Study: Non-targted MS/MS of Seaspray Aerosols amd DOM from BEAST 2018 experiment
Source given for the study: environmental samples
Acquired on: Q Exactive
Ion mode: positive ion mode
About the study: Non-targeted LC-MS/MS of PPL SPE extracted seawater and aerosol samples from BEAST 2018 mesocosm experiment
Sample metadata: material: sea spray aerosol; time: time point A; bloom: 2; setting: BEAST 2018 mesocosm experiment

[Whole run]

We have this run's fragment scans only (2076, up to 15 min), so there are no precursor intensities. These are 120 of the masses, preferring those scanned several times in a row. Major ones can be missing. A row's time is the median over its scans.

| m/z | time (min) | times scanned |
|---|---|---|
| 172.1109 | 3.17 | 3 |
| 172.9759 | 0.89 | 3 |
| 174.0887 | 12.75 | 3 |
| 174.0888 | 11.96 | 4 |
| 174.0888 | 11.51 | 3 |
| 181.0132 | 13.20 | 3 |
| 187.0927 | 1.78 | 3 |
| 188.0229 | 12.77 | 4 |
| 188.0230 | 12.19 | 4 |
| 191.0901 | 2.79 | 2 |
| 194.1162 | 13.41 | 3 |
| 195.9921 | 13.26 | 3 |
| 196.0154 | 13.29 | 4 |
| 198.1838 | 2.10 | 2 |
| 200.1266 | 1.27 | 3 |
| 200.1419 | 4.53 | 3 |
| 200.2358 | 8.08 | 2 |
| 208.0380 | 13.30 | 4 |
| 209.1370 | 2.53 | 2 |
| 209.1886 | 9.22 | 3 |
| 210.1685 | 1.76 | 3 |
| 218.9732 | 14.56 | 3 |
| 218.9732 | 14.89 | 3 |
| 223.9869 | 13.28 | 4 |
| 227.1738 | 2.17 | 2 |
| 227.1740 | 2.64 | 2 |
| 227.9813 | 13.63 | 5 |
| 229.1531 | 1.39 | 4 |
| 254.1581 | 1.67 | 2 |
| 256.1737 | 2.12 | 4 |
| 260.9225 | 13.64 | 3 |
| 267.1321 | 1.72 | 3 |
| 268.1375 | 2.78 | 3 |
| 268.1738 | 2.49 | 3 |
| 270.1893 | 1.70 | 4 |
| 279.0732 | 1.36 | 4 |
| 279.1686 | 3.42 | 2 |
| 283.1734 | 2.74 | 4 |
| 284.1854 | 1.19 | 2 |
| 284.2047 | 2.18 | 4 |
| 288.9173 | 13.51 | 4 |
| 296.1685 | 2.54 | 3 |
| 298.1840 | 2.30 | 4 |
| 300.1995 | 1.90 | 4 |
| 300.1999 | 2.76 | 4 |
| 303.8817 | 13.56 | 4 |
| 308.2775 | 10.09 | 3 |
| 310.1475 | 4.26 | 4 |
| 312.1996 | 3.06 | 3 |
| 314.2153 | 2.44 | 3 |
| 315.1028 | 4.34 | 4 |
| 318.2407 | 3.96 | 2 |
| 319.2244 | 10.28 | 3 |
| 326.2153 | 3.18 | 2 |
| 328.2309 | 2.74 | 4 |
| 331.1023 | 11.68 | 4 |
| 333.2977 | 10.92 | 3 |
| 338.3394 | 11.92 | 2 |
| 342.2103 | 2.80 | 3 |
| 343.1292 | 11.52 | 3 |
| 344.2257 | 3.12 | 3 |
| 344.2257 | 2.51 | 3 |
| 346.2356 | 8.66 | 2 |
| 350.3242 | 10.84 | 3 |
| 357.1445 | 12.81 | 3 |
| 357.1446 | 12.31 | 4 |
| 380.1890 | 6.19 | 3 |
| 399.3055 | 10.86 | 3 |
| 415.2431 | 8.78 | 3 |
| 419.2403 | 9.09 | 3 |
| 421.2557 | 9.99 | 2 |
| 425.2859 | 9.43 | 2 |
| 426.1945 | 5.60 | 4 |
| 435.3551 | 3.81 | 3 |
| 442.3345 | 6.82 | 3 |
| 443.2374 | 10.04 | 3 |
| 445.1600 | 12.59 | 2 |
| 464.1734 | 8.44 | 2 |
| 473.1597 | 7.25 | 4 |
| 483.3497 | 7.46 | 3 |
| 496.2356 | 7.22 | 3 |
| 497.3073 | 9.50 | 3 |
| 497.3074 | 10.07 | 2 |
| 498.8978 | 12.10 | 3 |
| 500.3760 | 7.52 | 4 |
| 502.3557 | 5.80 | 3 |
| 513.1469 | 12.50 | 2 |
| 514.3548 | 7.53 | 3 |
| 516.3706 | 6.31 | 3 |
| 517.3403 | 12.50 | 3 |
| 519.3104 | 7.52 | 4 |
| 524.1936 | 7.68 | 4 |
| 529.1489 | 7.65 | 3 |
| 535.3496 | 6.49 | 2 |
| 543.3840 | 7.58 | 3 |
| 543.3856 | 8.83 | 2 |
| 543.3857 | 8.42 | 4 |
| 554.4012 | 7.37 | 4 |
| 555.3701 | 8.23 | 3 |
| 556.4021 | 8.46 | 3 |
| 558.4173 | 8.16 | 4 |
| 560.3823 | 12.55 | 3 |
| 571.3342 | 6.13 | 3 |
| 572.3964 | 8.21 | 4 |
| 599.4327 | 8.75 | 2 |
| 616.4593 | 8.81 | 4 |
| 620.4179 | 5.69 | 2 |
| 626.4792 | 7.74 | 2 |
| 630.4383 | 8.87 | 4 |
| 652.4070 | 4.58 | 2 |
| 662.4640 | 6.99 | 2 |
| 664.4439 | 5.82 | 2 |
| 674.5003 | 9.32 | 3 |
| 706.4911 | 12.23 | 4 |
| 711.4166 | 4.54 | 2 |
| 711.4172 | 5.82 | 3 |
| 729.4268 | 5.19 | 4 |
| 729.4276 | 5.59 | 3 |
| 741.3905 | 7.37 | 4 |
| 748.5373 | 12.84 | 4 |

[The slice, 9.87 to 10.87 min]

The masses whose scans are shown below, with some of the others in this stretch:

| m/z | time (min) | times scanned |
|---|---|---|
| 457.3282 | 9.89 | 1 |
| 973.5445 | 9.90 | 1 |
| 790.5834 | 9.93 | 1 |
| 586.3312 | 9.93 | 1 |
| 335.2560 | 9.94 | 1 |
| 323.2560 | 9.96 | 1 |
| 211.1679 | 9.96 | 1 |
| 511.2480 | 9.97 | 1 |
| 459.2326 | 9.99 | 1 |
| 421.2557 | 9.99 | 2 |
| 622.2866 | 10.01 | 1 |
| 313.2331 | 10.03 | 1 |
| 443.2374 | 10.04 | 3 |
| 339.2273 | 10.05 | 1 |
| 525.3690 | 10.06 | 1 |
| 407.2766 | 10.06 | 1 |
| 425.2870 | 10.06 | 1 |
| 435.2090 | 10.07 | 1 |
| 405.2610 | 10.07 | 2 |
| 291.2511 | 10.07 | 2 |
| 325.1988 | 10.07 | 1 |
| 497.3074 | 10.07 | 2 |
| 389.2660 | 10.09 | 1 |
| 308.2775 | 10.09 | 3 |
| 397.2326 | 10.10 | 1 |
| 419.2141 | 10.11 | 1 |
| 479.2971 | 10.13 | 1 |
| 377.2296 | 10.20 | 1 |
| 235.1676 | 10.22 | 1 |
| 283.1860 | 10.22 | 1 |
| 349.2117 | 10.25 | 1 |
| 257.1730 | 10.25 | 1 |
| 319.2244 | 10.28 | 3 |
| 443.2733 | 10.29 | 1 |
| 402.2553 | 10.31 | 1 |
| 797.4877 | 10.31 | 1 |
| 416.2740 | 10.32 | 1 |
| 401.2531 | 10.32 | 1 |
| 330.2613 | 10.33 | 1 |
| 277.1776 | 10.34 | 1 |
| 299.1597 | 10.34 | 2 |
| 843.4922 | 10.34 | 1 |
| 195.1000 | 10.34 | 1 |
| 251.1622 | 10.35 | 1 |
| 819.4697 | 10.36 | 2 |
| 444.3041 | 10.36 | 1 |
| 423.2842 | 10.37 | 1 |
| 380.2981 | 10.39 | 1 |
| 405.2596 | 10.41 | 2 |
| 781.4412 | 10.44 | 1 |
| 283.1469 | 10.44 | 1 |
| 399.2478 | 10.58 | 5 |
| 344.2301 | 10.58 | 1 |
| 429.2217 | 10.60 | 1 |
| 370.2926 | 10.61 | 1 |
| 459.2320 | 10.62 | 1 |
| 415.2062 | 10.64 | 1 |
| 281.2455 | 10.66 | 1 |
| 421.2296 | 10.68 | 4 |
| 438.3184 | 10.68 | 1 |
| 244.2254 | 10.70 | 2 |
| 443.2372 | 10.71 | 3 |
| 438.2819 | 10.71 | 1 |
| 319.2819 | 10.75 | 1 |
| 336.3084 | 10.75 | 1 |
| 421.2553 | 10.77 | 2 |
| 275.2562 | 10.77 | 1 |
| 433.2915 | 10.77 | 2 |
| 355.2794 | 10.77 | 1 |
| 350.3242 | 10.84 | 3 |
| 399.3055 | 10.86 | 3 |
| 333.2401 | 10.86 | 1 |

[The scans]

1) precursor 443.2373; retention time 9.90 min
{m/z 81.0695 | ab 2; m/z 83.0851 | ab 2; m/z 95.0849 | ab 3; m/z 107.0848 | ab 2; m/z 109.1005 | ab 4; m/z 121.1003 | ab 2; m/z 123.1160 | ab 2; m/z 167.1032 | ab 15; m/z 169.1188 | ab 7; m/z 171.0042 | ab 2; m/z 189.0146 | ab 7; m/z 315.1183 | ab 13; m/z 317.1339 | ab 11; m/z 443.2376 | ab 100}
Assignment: Ion C24H36NaO6+, likely [M+Na]+ of C24H36O6; structure open.
Annotated peaks:
- m/z 443.2376 precursor
- m/z 317.1339 C16H22NaO5+
- m/z 315.1183 C16H20NaO5+
- m/z 189.0146 C8H6NaO4+
- m/z 169.1188 C8H18NaO2+
- m/z 167.1032 C8H16NaO2+
- m/z 123.1160 C9H15+
- m/z 121.1003 C9H13+
- m/z 109.1005 C8H13+
- m/z 107.0848 C8H11+
- m/z 95.0849 C7H11+
- m/z 83.0851 C6H11+
- m/z 81.0695 C6H9+

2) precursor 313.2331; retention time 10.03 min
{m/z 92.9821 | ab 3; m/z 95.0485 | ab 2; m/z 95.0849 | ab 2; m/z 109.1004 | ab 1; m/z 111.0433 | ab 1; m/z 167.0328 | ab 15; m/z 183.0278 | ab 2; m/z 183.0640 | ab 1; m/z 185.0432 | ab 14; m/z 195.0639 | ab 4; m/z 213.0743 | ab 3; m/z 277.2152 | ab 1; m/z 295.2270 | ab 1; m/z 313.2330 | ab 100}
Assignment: Composition C16H34NaO4+; not identified further. Another ion of the same compound would help confirm this.

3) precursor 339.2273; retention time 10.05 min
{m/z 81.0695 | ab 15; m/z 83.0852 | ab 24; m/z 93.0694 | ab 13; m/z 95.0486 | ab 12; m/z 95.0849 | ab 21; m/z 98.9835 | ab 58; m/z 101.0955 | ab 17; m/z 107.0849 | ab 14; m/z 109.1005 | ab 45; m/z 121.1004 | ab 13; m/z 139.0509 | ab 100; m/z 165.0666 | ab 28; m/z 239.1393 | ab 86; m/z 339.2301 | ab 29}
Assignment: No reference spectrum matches. Tentative formulas, best first: C16H36O5P+, score 0.11. Small ions: 121.1004 C9H13+, 109.1005 C8H13+, 107.0849 C8H11+, 101.0955 C6H13O+, 95.0849 C7H11+, 95.0486 C6H7O+, 93.0694 C7H9+, 83.0852 C6H11+, 81.0695 C6H9+.

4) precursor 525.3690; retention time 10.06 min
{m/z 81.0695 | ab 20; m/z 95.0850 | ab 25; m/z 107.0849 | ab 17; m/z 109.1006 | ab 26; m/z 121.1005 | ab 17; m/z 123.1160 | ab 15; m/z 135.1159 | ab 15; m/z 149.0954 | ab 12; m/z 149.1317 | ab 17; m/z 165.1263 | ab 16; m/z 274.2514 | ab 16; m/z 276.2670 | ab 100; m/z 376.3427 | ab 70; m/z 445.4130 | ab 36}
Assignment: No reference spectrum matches. Tentative formulas, best first: C29H53N2O4S+, score 0.20. Mass differences fit SO3 to 445.4130. Small ions: 165.1263 C11H17O+, 149.1317 C11H17+, 149.0954 C10H13O+, 135.1159 C10H15+, 123.1160 C9H15+, 121.1005 C9H13+, 109.1006 C8H13+, 107.0849 C8H11+, 95.0850 C7H11+, 81.0695 C6H9+.

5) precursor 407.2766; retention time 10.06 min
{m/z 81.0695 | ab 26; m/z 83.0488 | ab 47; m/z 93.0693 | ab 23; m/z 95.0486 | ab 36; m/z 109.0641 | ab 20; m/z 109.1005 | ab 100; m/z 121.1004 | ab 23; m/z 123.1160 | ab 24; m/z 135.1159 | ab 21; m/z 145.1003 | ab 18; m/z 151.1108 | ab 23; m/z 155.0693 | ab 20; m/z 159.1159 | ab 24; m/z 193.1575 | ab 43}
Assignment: Composition C24H39O5+; not identified further.
Annotated peaks:
- m/z 193.1575 C13H21O+
- m/z 159.1159 C12H15+
- m/z 155.0693 C8H11O3+
- m/z 151.1108 C10H15O+
- m/z 145.1003 C11H13+
- m/z 135.1159 C10H15+
- m/z 123.1160 C9H15+
- m/z 121.1004 C9H13+
- m/z 109.1005 C8H13+
- m/z 109.0641 C7H9O+
- m/z 95.0486 C6H7O+
- m/z 93.0693 C7H9+
- m/z 83.0488 C5H7O+
- m/z 81.0695 C6H9+

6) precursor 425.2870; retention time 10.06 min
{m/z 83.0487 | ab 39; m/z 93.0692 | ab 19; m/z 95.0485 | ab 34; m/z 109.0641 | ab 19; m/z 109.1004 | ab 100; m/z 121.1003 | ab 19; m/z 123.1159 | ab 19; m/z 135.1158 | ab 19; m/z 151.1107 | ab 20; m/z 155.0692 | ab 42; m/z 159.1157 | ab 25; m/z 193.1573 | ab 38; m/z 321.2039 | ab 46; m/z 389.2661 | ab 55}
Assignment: Composition C24H41O6+; not identified further.
Annotated peaks:
- m/z 389.2661 C24H37O4+ (2 H2O lost)
- m/z 321.2039 C19H29O4+
- m/z 193.1573 C13H21O+
- m/z 159.1157 C12H15+
- m/z 155.0692 C8H11O3+
- m/z 151.1107 C10H15O+
- m/z 135.1158 C10H15+
- m/z 123.1159 C9H15+
- m/z 121.1003 C9H13+
- m/z 109.1004 C8H13+
- m/z 109.0641 C7H9O+
- m/z 95.0485 C6H7O+
- m/z 93.0692 C7H9+
- m/z 83.0487 C5H7O+

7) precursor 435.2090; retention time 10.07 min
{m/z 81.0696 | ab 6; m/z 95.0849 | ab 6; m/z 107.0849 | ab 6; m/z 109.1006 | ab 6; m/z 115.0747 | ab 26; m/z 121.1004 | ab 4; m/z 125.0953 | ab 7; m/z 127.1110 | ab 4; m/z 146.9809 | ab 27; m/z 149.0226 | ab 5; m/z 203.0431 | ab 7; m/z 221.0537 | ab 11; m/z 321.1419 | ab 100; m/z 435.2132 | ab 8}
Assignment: Ion C18H37NaO8P+, likely [M+Na]+ of C18H37O8P; structure open. Class: Organic phosphoric acids and derivatives.
Annotated peaks:
- m/z 435.2132 precursor
- m/z 321.1419 C12H27NaO6P+
- m/z 221.0537 C6H15NaO5P+
- m/z 203.0431 C6H13NaO4P+
- m/z 149.0226 C8H5O3+
- m/z 146.9809 C2H5NaO4P+
- m/z 127.1110 C8H15O+
- m/z 125.0953 C8H13O+
- m/z 121.1004 C9H13+
- m/z 115.0747 C6H11O2+
- m/z 109.1006 C8H13+
- m/z 107.0849 C8H11+
- m/z 95.0849 C7H11+
- m/z 81.0696 C6H9+
Chance of each structure for C18H37O8P [M+Na]+:
- bis(2-butoxyethyl) 2-(4-oxobutoxy)ethyl phosphate, CCCCOCCOP(=O)(OCCOCCCC)OCCOCCCC=O, p=0.11
- CCCCOCCOP(=O)(OCCOCCCC)OCCOC(=O)CCC (in silico), p=0.08
- CCCCOCCOP(=O)(OCCOCCCC)OCCOC(=O)C(C)C (in silico), p=0.03
- none of these, p=0.78

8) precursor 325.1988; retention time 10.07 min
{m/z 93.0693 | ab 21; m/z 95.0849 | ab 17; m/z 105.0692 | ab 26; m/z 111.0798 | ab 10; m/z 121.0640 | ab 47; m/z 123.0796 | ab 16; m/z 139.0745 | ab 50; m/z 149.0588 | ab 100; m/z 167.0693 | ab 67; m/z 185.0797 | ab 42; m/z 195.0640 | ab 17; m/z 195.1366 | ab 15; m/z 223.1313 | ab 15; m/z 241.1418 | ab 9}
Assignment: Composition C18H29O5+; not identified further.
Annotated peaks:
- m/z 241.1418 C13H21O4+ (C5H8O lost)
- m/z 223.1313 C13H19O3+
- m/z 195.1366 C12H19O2+
- m/z 195.0640 C10H11O4+
- m/z 185.0797 C9H13O4+
- m/z 167.0693 C9H11O3+
- m/z 149.0588 C9H9O2+
- m/z 139.0745 C8H11O2+
- m/z 123.0796 C8H11O+
- m/z 121.0640 C8H9O+
- m/z 111.0798 C7H11O+
- m/z 105.0692 C8H9+
- m/z 95.0849 C7H11+
- m/z 93.0693 C7H9+

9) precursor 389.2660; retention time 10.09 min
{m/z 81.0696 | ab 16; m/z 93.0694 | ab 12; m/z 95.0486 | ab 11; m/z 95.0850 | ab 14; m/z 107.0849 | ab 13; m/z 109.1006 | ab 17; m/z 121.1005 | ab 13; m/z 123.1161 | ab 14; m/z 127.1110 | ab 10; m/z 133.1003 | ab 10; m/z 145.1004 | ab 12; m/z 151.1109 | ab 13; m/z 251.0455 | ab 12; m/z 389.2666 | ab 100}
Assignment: Composition C24H37O4+; not identified further.
Annotated peaks:
- m/z 389.2666 precursor
- m/z 151.1109 C10H15O+
- m/z 145.1004 C11H13+
- m/z 133.1003 C10H13+
- m/z 127.1110 C8H15O+
- m/z 123.1161 C9H15+
- m/z 121.1005 C9H13+
- m/z 109.1006 C8H13+
- m/z 107.0849 C8H11+
- m/z 95.0850 C7H11+
- m/z 95.0486 C6H7O+
- m/z 93.0694 C7H9+
- m/z 81.0696 C6H9+

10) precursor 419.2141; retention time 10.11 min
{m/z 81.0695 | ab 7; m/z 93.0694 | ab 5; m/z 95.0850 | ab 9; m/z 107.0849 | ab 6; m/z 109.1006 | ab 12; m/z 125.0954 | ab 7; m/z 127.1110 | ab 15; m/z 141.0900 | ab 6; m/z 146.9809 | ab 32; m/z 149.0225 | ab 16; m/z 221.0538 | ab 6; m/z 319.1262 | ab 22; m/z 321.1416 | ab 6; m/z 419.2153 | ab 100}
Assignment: Ion formula probably C18H37NaO7P+.
Annotated peaks:
- m/z 419.2153 precursor
- m/z 321.1416 C12H27NaO6P+ (C6H10O lost)
- m/z 319.1262 C12H25NaO6P+
- m/z 221.0538 C6H15NaO5P+
- m/z 149.0225 C8H5O3+
- m/z 146.9809 C2H5NaO4P+
- m/z 141.0900 C8H13O2+
- m/z 127.1110 C8H15O+
- m/z 125.0954 C8H13O+
- m/z 109.1006 C8H13+
- m/z 107.0849 C8H11+
- m/z 95.0850 C7H11+
- m/z 93.0694 C7H9+
- m/z 81.0695 C6H9+

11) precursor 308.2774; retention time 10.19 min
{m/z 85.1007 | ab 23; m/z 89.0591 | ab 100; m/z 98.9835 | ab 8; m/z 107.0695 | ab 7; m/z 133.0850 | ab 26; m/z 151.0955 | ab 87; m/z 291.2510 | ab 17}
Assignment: [M+NH4]+ of C16H34O4; a weak lead is 2-[2-(2-decoxyethoxy)ethoxy]ethanol, CCCCCCCCCCOCCOCCOCCO or something close to it. Class: Organooxygen compounds.
Annotated peaks:
- m/z 291.2510 C16H35O4+ (NH3 lost)
- m/z 151.0955 C6H15O4+
- m/z 107.0695 C4H11O3+
- m/z 85.1007 C6H13+

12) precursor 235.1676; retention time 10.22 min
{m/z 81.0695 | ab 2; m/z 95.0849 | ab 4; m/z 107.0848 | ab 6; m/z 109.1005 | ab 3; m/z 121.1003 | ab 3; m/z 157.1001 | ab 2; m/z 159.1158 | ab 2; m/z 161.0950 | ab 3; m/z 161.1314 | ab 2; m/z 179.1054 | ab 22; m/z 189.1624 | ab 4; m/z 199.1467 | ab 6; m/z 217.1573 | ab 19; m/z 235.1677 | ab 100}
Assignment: [M+H]+ of C15H22O2: Valerenic acid, CC(=CC1CCC(C)C2CCC(C)=C12)C(=O)O.
Annotated peaks:
- m/z 235.1677 precursor
- m/z 217.1573 C15H21O+ (H2O lost)
- m/z 199.1467 C15H19+ (2 H2O lost)
- m/z 189.1624 C14H21+ (CH2O2 lost)
- m/z 179.1054 C11H15O2+ (C4H8 lost)
- m/z 161.1314 C12H17+ (C3H6O2 lost)
- m/z 161.0950 C11H13O+ (C4H10O lost)
- m/z 159.1158 C12H15+ (C3H8O2 lost)
- m/z 157.1001 C12H13+
- m/z 121.1003 C9H13+
- m/z 109.1005 C8H13+
- m/z 107.0848 C8H11+
- m/z 95.0849 C7H11+
- m/z 81.0695 C6H9+
Chance of each structure for C15H22O2 [M+H]+:
- Valerenic acid, CC(=CC1CCC(C)C2CCC(C)=C12)C(=O)O, p=1.00
- none of these, p=0.00

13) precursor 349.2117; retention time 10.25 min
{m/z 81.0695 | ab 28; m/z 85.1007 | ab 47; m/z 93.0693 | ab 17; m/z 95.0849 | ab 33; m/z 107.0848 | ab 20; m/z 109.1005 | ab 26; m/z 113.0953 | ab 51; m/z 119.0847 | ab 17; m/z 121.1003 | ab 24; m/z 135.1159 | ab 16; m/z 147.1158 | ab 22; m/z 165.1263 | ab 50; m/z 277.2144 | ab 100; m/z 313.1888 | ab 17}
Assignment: Ion formula probably C19H34KO3+. Another ion of the same compound would help confirm this.
Annotated peaks:
- m/z 277.2144 C18H29O2+
- m/z 165.1263 C11H17O+
- m/z 147.1158 C11H15+
- m/z 135.1159 C10H15+
- m/z 121.1003 C9H13+
- m/z 119.0847 C9H11+
- m/z 113.0953 C7H13O+
- m/z 109.1005 C8H13+
- m/z 107.0848 C8H11+
- m/z 95.0849 C7H11+
- m/z 93.0693 C7H9+
- m/z 85.1007 C6H13+
- m/z 81.0695 C6H9+

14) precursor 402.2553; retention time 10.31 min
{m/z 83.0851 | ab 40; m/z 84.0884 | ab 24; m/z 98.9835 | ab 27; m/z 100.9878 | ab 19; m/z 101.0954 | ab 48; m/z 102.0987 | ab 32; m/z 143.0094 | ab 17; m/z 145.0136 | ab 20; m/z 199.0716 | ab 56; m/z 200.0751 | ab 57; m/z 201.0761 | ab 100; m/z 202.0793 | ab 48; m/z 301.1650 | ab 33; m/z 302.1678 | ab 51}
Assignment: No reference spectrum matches. No formula scored well. Small ions: 101.0954 C6H13O+, 83.0851 C6H11+.

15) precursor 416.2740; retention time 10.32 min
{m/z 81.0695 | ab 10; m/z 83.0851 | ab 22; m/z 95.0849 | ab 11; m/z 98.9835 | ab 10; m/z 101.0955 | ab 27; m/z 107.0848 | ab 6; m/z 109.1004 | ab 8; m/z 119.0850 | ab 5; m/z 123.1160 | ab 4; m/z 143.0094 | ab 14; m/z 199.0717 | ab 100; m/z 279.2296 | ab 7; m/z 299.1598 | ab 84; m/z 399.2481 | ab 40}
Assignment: [M+NH4]+ of C18H39O7P; probably Tri(butoxyethyl)phosphate, CCCCOCCOP(=O)(OCCOCCCC)OCCOCCCC or a near isomer.
Annotated peaks:
- m/z 399.2481 C18H40O7P+ (NH3 lost)
- m/z 299.1598 C12H28O6P+
- m/z 199.0717 C6H16O5P+
- m/z 143.0094 C2H8O5P+
- m/z 123.1160 C9H15+
- m/z 119.0850 C9H11+
- m/z 109.1004 C8H13+
- m/z 107.0848 C8H11+
- m/z 101.0955 C6H13O+
- m/z 98.9835 H4O4P+
- m/z 95.0849 C7H11+
- m/z 83.0851 C6H11+
- m/z 81.0695 C6H9+
Chance of each structure for C18H39O7P [M+NH4]+:
- Tri(butoxyethyl)phosphate, CCCCOCCOP(=O)(OCCOCCCC)OCCOCCCC, p=0.41
- tris[2-(2-methylpropoxy)ethyl] phosphate, CC(C)COCCOP(=O)(OCCOCC(C)C)OCCOCC(C)C, p=0.05
- none of these, p=0.54

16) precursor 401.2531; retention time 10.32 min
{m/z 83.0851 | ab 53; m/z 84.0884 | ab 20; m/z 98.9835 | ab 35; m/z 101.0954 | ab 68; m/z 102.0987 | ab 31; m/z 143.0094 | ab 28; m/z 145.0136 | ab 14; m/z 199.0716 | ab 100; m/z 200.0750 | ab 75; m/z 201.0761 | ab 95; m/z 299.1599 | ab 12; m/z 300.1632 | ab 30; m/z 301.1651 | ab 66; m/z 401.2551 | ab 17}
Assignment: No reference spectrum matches. No formula scored well. Small ions: 101.0954 C6H13O+, 83.0851 C6H11+.

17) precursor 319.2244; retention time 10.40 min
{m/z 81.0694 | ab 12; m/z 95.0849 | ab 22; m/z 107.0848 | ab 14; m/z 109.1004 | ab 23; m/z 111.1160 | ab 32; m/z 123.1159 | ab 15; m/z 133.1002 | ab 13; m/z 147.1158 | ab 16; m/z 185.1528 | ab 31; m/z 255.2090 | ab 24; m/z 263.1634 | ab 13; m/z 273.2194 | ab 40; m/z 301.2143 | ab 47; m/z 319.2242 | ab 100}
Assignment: Composition C20H31O3+; not identified further.
Annotated peaks:
- m/z 319.2242 precursor
- m/z 301.2143 C20H29O2+ (H2O lost)
- m/z 273.2194 C19H29O+ (CH2O2 lost)
- m/z 263.1634 C16H23O3+ (C4H8 lost)
- m/z 255.2090 C19H27+ (CH2O2 + H2O lost)
- m/z 185.1528 C11H21O2+
- m/z 147.1158 C11H15+
- m/z 133.1002 C10H13+
- m/z 123.1159 C9H15+
- m/z 111.1160 C8H15+
- m/z 109.1004 C8H13+
- m/z 107.0848 C8H11+
- m/z 95.0849 C7H11+
- m/z 81.0694 C6H9+

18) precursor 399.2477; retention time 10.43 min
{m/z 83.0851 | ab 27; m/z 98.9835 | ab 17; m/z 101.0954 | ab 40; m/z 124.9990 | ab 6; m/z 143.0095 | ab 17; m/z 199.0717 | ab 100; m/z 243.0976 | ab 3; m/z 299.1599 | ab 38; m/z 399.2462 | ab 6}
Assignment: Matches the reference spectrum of Tri(butoxyethyl)phosphate. Formula C18H39O7P, ion [M+H]+, structure CCCCOCCOP(=O)(OCCOCCCC)OCCOCCCC. No standard was run, so an isomer is possible.
Annotated peaks:
- m/z 399.2462 precursor
- m/z 299.1599 C12H28O6P+ from *OP(=O)(OCCOCCCC)OCCOCCCC
- m/z 243.0976 C8H20O6P+
- m/z 199.0717 C6H16O5P+
- m/z 143.0095 C2H8O5P+
- m/z 124.9990 C2H6O4P+
- m/z 101.0954 C6H13O+ from *CCOCCCC
- m/z 98.9835 H4O4P+
- m/z 83.0851 C6H11+

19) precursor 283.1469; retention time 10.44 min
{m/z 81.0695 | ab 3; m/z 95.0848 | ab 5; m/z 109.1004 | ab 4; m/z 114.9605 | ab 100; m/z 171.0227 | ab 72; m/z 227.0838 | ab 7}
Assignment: Ion C12H28O3PS+, likely [M+H]+ of C12H27O3PS; structure open.
Annotated peaks:
- m/z 171.0227 C4H12O3PS+
- m/z 114.9605 H4O3PS+
- m/z 109.1004 C8H13+
- m/z 95.0848 C7H11+

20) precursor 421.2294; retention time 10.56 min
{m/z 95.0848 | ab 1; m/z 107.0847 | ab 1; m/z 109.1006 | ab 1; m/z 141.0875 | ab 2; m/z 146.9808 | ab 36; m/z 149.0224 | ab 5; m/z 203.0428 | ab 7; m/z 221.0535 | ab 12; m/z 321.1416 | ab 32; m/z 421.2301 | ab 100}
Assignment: Ion C18H39NaO7P+, likely [M+Na]+ of C18H39O7P; structure open. Class: Organic phosphoric acids and derivatives.
Annotated peaks:
- m/z 421.2301 precursor
- m/z 321.1416 C12H27NaO6P+
- m/z 221.0535 C6H15NaO5P+
- m/z 203.0428 C6H13NaO4P+
- m/z 146.9808 C2H5NaO4P+
- m/z 141.0875 C6H14NaO2+
Chance of each structure for C18H39O7P [M+Na]+:
- Tri(butoxyethyl)phosphate, CCCCOCCOP(=O)(OCCOCCCC)OCCOCCCC, p=0.17
- none of these, p=0.83

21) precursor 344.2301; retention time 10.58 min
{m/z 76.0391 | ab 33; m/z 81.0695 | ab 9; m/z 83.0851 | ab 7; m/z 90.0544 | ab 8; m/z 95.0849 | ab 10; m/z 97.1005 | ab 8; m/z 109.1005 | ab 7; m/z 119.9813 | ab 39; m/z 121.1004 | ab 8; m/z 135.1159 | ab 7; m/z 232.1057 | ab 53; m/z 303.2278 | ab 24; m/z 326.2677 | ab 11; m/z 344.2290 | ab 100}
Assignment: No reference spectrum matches. No formula scored well. Small ions: 135.1159 C10H15+, 121.1004 C9H13+, 109.1005 C8H13+, 97.1005 C7H13+, 95.0849 C7H11+, 90.0544 C3H8NO2+, 83.0851 C6H11+, 81.0695 C6H9+, 76.0391 C2H6NO2+.

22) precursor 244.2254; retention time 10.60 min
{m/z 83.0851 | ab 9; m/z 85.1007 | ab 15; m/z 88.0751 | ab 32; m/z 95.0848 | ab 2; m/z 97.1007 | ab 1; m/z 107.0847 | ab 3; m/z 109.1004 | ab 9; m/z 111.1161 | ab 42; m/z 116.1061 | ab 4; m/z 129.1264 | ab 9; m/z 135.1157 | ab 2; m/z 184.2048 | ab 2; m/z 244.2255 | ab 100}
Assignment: Composition C14H30NO2+; not identified further.
Annotated peaks:
- m/z 244.2255 precursor
- m/z 184.2048 C12H26N+ (C2H4O2 lost)
- m/z 129.1264 C8H17O+
- m/z 116.1061 C6H14NO+
- m/z 111.1161 C8H15+
- m/z 109.1004 C8H13+
- m/z 107.0847 C8H11+
- m/z 95.0848 C7H11+
- m/z 88.0751 C4H10NO+
- m/z 85.1007 C6H13+
- m/z 83.0851 C6H11+

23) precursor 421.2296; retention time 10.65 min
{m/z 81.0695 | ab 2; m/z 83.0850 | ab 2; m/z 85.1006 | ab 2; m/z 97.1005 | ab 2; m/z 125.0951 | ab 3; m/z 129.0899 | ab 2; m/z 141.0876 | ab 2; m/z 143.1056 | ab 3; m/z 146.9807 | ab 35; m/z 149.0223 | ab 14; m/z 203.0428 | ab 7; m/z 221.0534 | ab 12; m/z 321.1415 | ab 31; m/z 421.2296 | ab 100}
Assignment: Ion C18H39NaO7P+, likely [M+Na]+ of C18H39O7P; structure open. Class: Organic phosphoric acids and derivatives.
Annotated peaks:
- m/z 421.2296 precursor
- m/z 321.1415 C12H27NaO6P+
- m/z 221.0534 C6H15NaO5P+
- m/z 203.0428 C6H13NaO4P+
- m/z 146.9807 C2H5NaO4P+
- m/z 143.1056 C8H15O2+
- m/z 141.0876 C6H14NaO2+
- m/z 129.0899 C7H13O2+
- m/z 125.0951 C8H13O+
- m/z 97.1005 C7H13+
- m/z 85.1006 C6H13+
- m/z 83.0850 C6H11+
- m/z 81.0695 C6H9+
Chance of each structure for C18H39O7P [M+Na]+:
- Tri(butoxyethyl)phosphate, CCCCOCCOP(=O)(OCCOCCCC)OCCOCCCC, p=0.32
- tris[2-(2-methylpropoxy)ethyl] phosphate, CC(C)COCCOP(=O)(OCCOCC(C)C)OCCOCC(C)C, p=0.09
- tris(6-hydroxyhexyl) phosphate, O=P(OCCCCCCO)(OCCCCCCO)OCCCCCCO, p=0.07
- none of these, p=0.52

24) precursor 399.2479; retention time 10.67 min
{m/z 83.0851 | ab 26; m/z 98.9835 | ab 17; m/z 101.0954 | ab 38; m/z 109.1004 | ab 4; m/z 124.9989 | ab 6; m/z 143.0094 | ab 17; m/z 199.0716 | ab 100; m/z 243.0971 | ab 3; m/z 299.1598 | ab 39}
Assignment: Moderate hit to Tri(butoxyethyl)phosphate, CCCCOCCOP(=O)(OCCOCCCC)OCCOCCCC; C18H39O7P as [M+H]+. The formula is firmer than the structure. Class: Organic acids and derivatives / Organic phosphoric acids and derivatives.
Annotated peaks:
- m/z 299.1598 C12H28O6P+
- m/z 243.0971 C8H20O6P+
- m/z 199.0716 C6H16O5P+
- m/z 143.0094 C2H8O5P+
- m/z 124.9989 C2H6O4P+
- m/z 101.0954 C6H13O+
- m/z 98.9835 H4O4P+
- m/z 83.0851 C6H11+

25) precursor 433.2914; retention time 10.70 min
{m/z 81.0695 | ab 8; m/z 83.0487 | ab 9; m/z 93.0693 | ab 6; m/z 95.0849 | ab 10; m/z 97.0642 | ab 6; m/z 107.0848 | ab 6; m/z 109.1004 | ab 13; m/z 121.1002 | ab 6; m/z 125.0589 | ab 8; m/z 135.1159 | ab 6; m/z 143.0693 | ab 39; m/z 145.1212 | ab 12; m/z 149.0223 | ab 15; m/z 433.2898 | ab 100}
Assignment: Composition C26H41O5+; not identified further.
Annotated peaks:
- m/z 433.2898 precursor
- m/z 149.0223 C8H5O3+
- m/z 145.1212 C8H17O2+
- m/z 143.0693 C7H11O3+
- m/z 135.1159 C10H15+
- m/z 125.0589 C7H9O2+
- m/z 121.1002 C9H13+
- m/z 109.1004 C8H13+
- m/z 107.0848 C8H11+
- m/z 97.0642 C6H9O+
- m/z 95.0849 C7H11+
- m/z 93.0693 C7H9+
- m/z 83.0487 C5H7O+
- m/z 81.0695 C6H9+

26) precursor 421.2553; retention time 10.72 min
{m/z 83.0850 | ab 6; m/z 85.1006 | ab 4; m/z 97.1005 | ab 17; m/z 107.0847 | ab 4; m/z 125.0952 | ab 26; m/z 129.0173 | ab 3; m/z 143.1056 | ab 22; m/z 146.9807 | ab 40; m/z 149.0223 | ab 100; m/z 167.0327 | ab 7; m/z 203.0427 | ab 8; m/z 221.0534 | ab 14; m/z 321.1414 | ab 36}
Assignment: Ion C24H37O6+, likely [M+H]+ of C24H36O6; structure open.
Annotated peaks:
- m/z 167.0327 C8H7O4+
- m/z 149.0223 C8H5O3+
- m/z 143.1056 C8H15O2+
- m/z 125.0952 C8H13O+
- m/z 97.1005 C7H13+
- m/z 83.0850 C6H11+

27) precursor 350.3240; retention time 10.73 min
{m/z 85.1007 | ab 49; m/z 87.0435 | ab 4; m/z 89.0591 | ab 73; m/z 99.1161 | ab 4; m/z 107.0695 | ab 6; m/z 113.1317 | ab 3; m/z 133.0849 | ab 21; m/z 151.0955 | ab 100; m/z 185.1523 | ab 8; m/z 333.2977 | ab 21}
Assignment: [M+NH4]+ of C19H40O4; a weak lead is 2-[2-(2-tridecoxyethoxy)ethoxy]ethanol, CCCCCCCCCCCCCOCCOCCOCCO or something close to it. Class: Organooxygen compounds.
Annotated peaks:
- m/z 333.2977 C19H41O4+ (NH3 lost)
- m/z 185.1523 C11H21O2+
- m/z 151.0955 C6H15O4+
- m/z 107.0695 C4H11O3+
- m/z 99.1161 C7H15+
- m/z 87.0435 C4H7O2+
- m/z 85.1007 C6H13+

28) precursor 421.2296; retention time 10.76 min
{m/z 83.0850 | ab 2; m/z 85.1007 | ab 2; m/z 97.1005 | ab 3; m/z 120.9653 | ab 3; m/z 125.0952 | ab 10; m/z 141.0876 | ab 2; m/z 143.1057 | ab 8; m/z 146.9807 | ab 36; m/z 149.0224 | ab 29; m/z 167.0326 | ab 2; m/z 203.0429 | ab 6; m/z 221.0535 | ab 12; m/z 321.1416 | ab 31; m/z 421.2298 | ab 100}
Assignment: Ion C18H39NaO7P+, likely [M+Na]+ of C18H39O7P; structure open.
Annotated peaks:
- m/z 421.2298 precursor
- m/z 321.1416 C12H27NaO6P+
- m/z 221.0535 C6H15NaO5P+
- m/z 203.0429 C6H13NaO4P+
- m/z 146.9807 C2H5NaO4P+
- m/z 143.1057 C8H15O2+
- m/z 141.0876 C6H14NaO2+
- m/z 125.0952 C8H13O+
- m/z 97.1005 C7H13+
- m/z 85.1007 C6H13+
- m/z 83.0850 C6H11+
Chance of each structure for C18H39O7P [M+Na]+:
- Tri(butoxyethyl)phosphate, CCCCOCCOP(=O)(OCCOCCCC)OCCOCCCC, p=0.36
- tris[2-(2-methylpropoxy)ethyl] phosphate, CC(C)COCCOP(=O)(OCCOCC(C)C)OCCOCC(C)C, p=0.07
- none of these, p=0.57

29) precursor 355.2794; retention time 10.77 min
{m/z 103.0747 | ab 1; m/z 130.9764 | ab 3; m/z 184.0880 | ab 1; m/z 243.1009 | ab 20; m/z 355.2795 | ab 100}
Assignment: Appears at about the same time as scan 27, and together they fit one molecule, C19H40O4, as [M+NH4]+ there and [M+Na]+ here. That would make the ion C19H40NaO4+.

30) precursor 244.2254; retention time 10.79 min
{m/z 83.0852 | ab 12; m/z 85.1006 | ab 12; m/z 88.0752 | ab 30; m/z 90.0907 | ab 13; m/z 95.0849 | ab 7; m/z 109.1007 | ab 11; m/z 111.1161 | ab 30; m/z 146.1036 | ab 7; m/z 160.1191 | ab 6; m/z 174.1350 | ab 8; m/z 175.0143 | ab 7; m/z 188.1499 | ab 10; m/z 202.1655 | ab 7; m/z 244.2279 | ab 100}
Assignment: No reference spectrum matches. Tentative formulas, best first: C14H30NO2+, score 0.38. Small ions: 111.1161 C8H15+, 90.0907 C4H12NO+, 88.0752 C4H10NO+, 85.1006 C6H13+, 83.0852 C6H11+.

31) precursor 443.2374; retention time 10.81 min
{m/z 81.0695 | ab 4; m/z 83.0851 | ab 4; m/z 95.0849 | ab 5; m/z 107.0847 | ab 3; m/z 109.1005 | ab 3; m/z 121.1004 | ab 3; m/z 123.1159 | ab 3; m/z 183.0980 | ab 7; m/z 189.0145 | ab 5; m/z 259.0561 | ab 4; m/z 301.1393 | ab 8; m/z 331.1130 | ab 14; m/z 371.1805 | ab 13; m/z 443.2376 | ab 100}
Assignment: Elutes with scan 26, and the two masses fit one molecule, C24H36O6, as [M+H]+ there and [M+Na]+ here. That would make the ion C24H36NaO6+.
Annotated peaks:
- m/z 443.2376 precursor
- m/z 371.1805 C20H28NaO5+ (C4H8O lost)
- m/z 331.1130 C16H20NaO6+
- m/z 301.1393 C16H22NaO4+
- m/z 259.0561 C12H12NaO5+
- m/z 189.0145 C8H6NaO4+
- m/z 183.0980 C8H16NaO3+
- m/z 123.1159 C9H15+
- m/z 121.1004 C9H13+
- m/z 109.1005 C8H13+
- m/z 107.0847 C8H11+
- m/z 95.0849 C7H11+
- m/z 83.0851 C6H11+
- m/z 81.0695 C6H9+

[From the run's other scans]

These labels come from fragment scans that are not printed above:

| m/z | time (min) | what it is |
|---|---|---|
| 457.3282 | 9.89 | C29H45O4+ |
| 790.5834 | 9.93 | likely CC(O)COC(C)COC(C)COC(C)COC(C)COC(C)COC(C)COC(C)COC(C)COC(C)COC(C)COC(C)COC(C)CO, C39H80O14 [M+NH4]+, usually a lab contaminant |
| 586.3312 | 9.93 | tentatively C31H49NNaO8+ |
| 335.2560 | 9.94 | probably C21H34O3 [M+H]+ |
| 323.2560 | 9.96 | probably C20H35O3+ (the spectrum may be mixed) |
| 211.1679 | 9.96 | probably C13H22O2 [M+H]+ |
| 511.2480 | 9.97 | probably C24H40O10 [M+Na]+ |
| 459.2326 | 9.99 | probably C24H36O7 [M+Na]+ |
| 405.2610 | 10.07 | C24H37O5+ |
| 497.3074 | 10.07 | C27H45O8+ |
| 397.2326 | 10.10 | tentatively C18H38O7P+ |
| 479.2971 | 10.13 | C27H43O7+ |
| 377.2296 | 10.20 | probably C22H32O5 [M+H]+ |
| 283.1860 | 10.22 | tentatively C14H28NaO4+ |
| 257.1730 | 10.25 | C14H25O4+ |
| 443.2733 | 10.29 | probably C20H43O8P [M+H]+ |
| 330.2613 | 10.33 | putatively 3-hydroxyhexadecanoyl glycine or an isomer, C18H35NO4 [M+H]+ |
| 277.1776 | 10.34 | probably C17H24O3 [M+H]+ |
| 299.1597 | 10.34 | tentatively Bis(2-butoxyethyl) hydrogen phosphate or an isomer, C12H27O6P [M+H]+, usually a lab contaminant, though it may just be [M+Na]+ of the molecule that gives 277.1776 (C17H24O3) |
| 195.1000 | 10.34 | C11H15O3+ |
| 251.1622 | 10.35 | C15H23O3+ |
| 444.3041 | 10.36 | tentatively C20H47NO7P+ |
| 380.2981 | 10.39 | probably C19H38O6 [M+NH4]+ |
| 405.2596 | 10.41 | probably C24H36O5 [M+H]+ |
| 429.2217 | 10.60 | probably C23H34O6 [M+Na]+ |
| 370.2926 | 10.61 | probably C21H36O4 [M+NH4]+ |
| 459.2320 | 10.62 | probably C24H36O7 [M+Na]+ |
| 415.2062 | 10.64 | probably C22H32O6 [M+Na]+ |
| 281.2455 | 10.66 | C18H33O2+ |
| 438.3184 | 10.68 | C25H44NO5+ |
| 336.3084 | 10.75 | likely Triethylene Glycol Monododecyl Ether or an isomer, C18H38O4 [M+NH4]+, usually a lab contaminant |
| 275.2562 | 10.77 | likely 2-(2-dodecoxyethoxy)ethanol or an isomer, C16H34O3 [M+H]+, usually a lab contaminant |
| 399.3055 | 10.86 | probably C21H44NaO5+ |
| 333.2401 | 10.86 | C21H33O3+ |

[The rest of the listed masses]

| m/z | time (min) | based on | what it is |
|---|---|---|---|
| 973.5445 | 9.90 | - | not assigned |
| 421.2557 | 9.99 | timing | probably [M+H]+ of the molecule that gives 443.2374 (C24H36O6) |
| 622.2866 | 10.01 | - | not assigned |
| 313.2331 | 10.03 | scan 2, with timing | probably [M+Na]+ of the molecule that gives 308.2775 (tentatively 2-[2-(2-decoxyethoxy)ethoxy]ethanol or an isomer), usually a lab contaminant |
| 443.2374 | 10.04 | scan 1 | probably C24H36O6 [M+Na]+ |
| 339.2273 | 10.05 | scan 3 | not assigned |
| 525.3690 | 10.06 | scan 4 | not assigned |
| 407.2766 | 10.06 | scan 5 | C24H39O5+ |
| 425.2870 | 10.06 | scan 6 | C24H41O6+ |
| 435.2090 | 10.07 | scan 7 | probably C18H37O8P [M+Na]+ |
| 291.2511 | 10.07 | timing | probably [M+H]+ of the molecule that gives 308.2775 (tentatively 2-[2-(2-decoxyethoxy)ethoxy]ethanol or an isomer), usually a lab contaminant |
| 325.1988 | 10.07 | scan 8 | C18H29O5+ |
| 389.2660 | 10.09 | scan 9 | C24H37O4+ |
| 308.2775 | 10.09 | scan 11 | tentatively 2-[2-(2-decoxyethoxy)ethoxy]ethanol or an isomer, C16H34O4 [M+NH4]+, usually a lab contaminant |
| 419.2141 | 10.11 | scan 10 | tentatively C18H37NaO7P+ |
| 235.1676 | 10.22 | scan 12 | Valerenic acid, C15H22O2 [M+H]+ |
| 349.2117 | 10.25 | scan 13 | tentatively C19H34KO3+ |
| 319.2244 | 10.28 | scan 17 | C20H31O3+ |
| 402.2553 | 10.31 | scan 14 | not assigned |
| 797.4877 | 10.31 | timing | probably [2M+H]+ of the molecule that gives 416.2740 (likely Tri(butoxyethyl)phosphate or an isomer), usually a lab contaminant |
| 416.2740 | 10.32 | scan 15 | likely Tri(butoxyethyl)phosphate or an isomer, C18H39O7P [M+NH4]+, usually a lab contaminant |
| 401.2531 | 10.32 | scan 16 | not assigned |
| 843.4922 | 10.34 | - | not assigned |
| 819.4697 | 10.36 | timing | probably [2M+Na]+ of the molecule that gives 416.2740 (likely Tri(butoxyethyl)phosphate or an isomer), usually a lab contaminant |
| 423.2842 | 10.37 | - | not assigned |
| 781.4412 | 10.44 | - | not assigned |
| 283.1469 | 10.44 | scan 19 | probably C12H27O3PS [M+H]+ |
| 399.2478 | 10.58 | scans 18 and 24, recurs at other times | putatively Tri(butoxyethyl)phosphate, C18H39O7P [M+H]+, usually a lab contaminant (perhaps background, or a peak's tail) |
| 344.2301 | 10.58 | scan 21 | not assigned |
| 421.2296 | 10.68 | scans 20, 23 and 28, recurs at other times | probably C18H39O7P [M+Na]+ (perhaps background, or a peak's tail) |
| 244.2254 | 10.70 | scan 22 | C14H30NO2+ |
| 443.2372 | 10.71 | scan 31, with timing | probably [M+Na]+ of the molecule that gives 421.2553 (C24H36O6) |
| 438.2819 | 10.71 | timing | probably [M+NH4]+ of the molecule that gives 421.2553 (C24H36O6) |
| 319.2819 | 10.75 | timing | probably [M+H]+ of the molecule that gives 336.3084 (likely Triethylene Glycol Monododecyl Ether or an isomer), usually a lab contaminant |
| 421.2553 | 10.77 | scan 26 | probably C24H36O6 [M+H]+ |
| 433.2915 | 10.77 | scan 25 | C26H41O5+ |
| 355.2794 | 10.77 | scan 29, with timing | probably [M+Na]+ of the molecule that gives 350.3242 (tentatively 2-[2-(2-tridecoxyethoxy)ethoxy]ethanol or an isomer), usually a lab contaminant |
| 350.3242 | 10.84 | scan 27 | tentatively 2-[2-(2-tridecoxyethoxy)ethoxy]ethanol or an isomer, C19H40O4 [M+NH4]+, usually a lab contaminant |

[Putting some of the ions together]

- At 10.04 min, 2 masses probably come from one molecule, C24H36O6: 443.2374 [M+Na]+ and 421.2557 [M+H]+.
- At 10.09 min, 3 masses probably come from one molecule, tentatively 2-[2-(2-decoxyethoxy)ethoxy]ethanol or an isomer (C16H34O4), usually a lab contaminant: 308.2775 [M+NH4]+, 291.2511 [M+H]+ and 313.2331 [M+Na]+.
- At 10.32 min, 3 masses probably come from one molecule, likely Tri(butoxyethyl)phosphate or an isomer (C18H39O7P), usually a lab contaminant: 416.2740 [M+NH4]+, 797.4877 [2M+H]+ and 819.4697 [2M+Na]+.
- At 10.75 min, 2 masses probably come from one molecule, likely Triethylene Glycol Monododecyl Ether or an isomer (C18H38O4), usually a lab contaminant: 336.3084 [M+NH4]+ and 319.2819 [M+H]+.
- At 10.77 min, 3 masses probably come from one molecule, C24H36O6: 421.2553 [M+H]+, 443.2372 [M+Na]+ and 438.2819 [M+NH4]+.
- At 10.84 min, 2 masses probably come from one molecule, tentatively 2-[2-(2-tridecoxyethoxy)ethoxy]ethanol or an isomer (C19H40O4), usually a lab contaminant: 350.3242 [M+NH4]+ and 355.2794 [M+Na]+.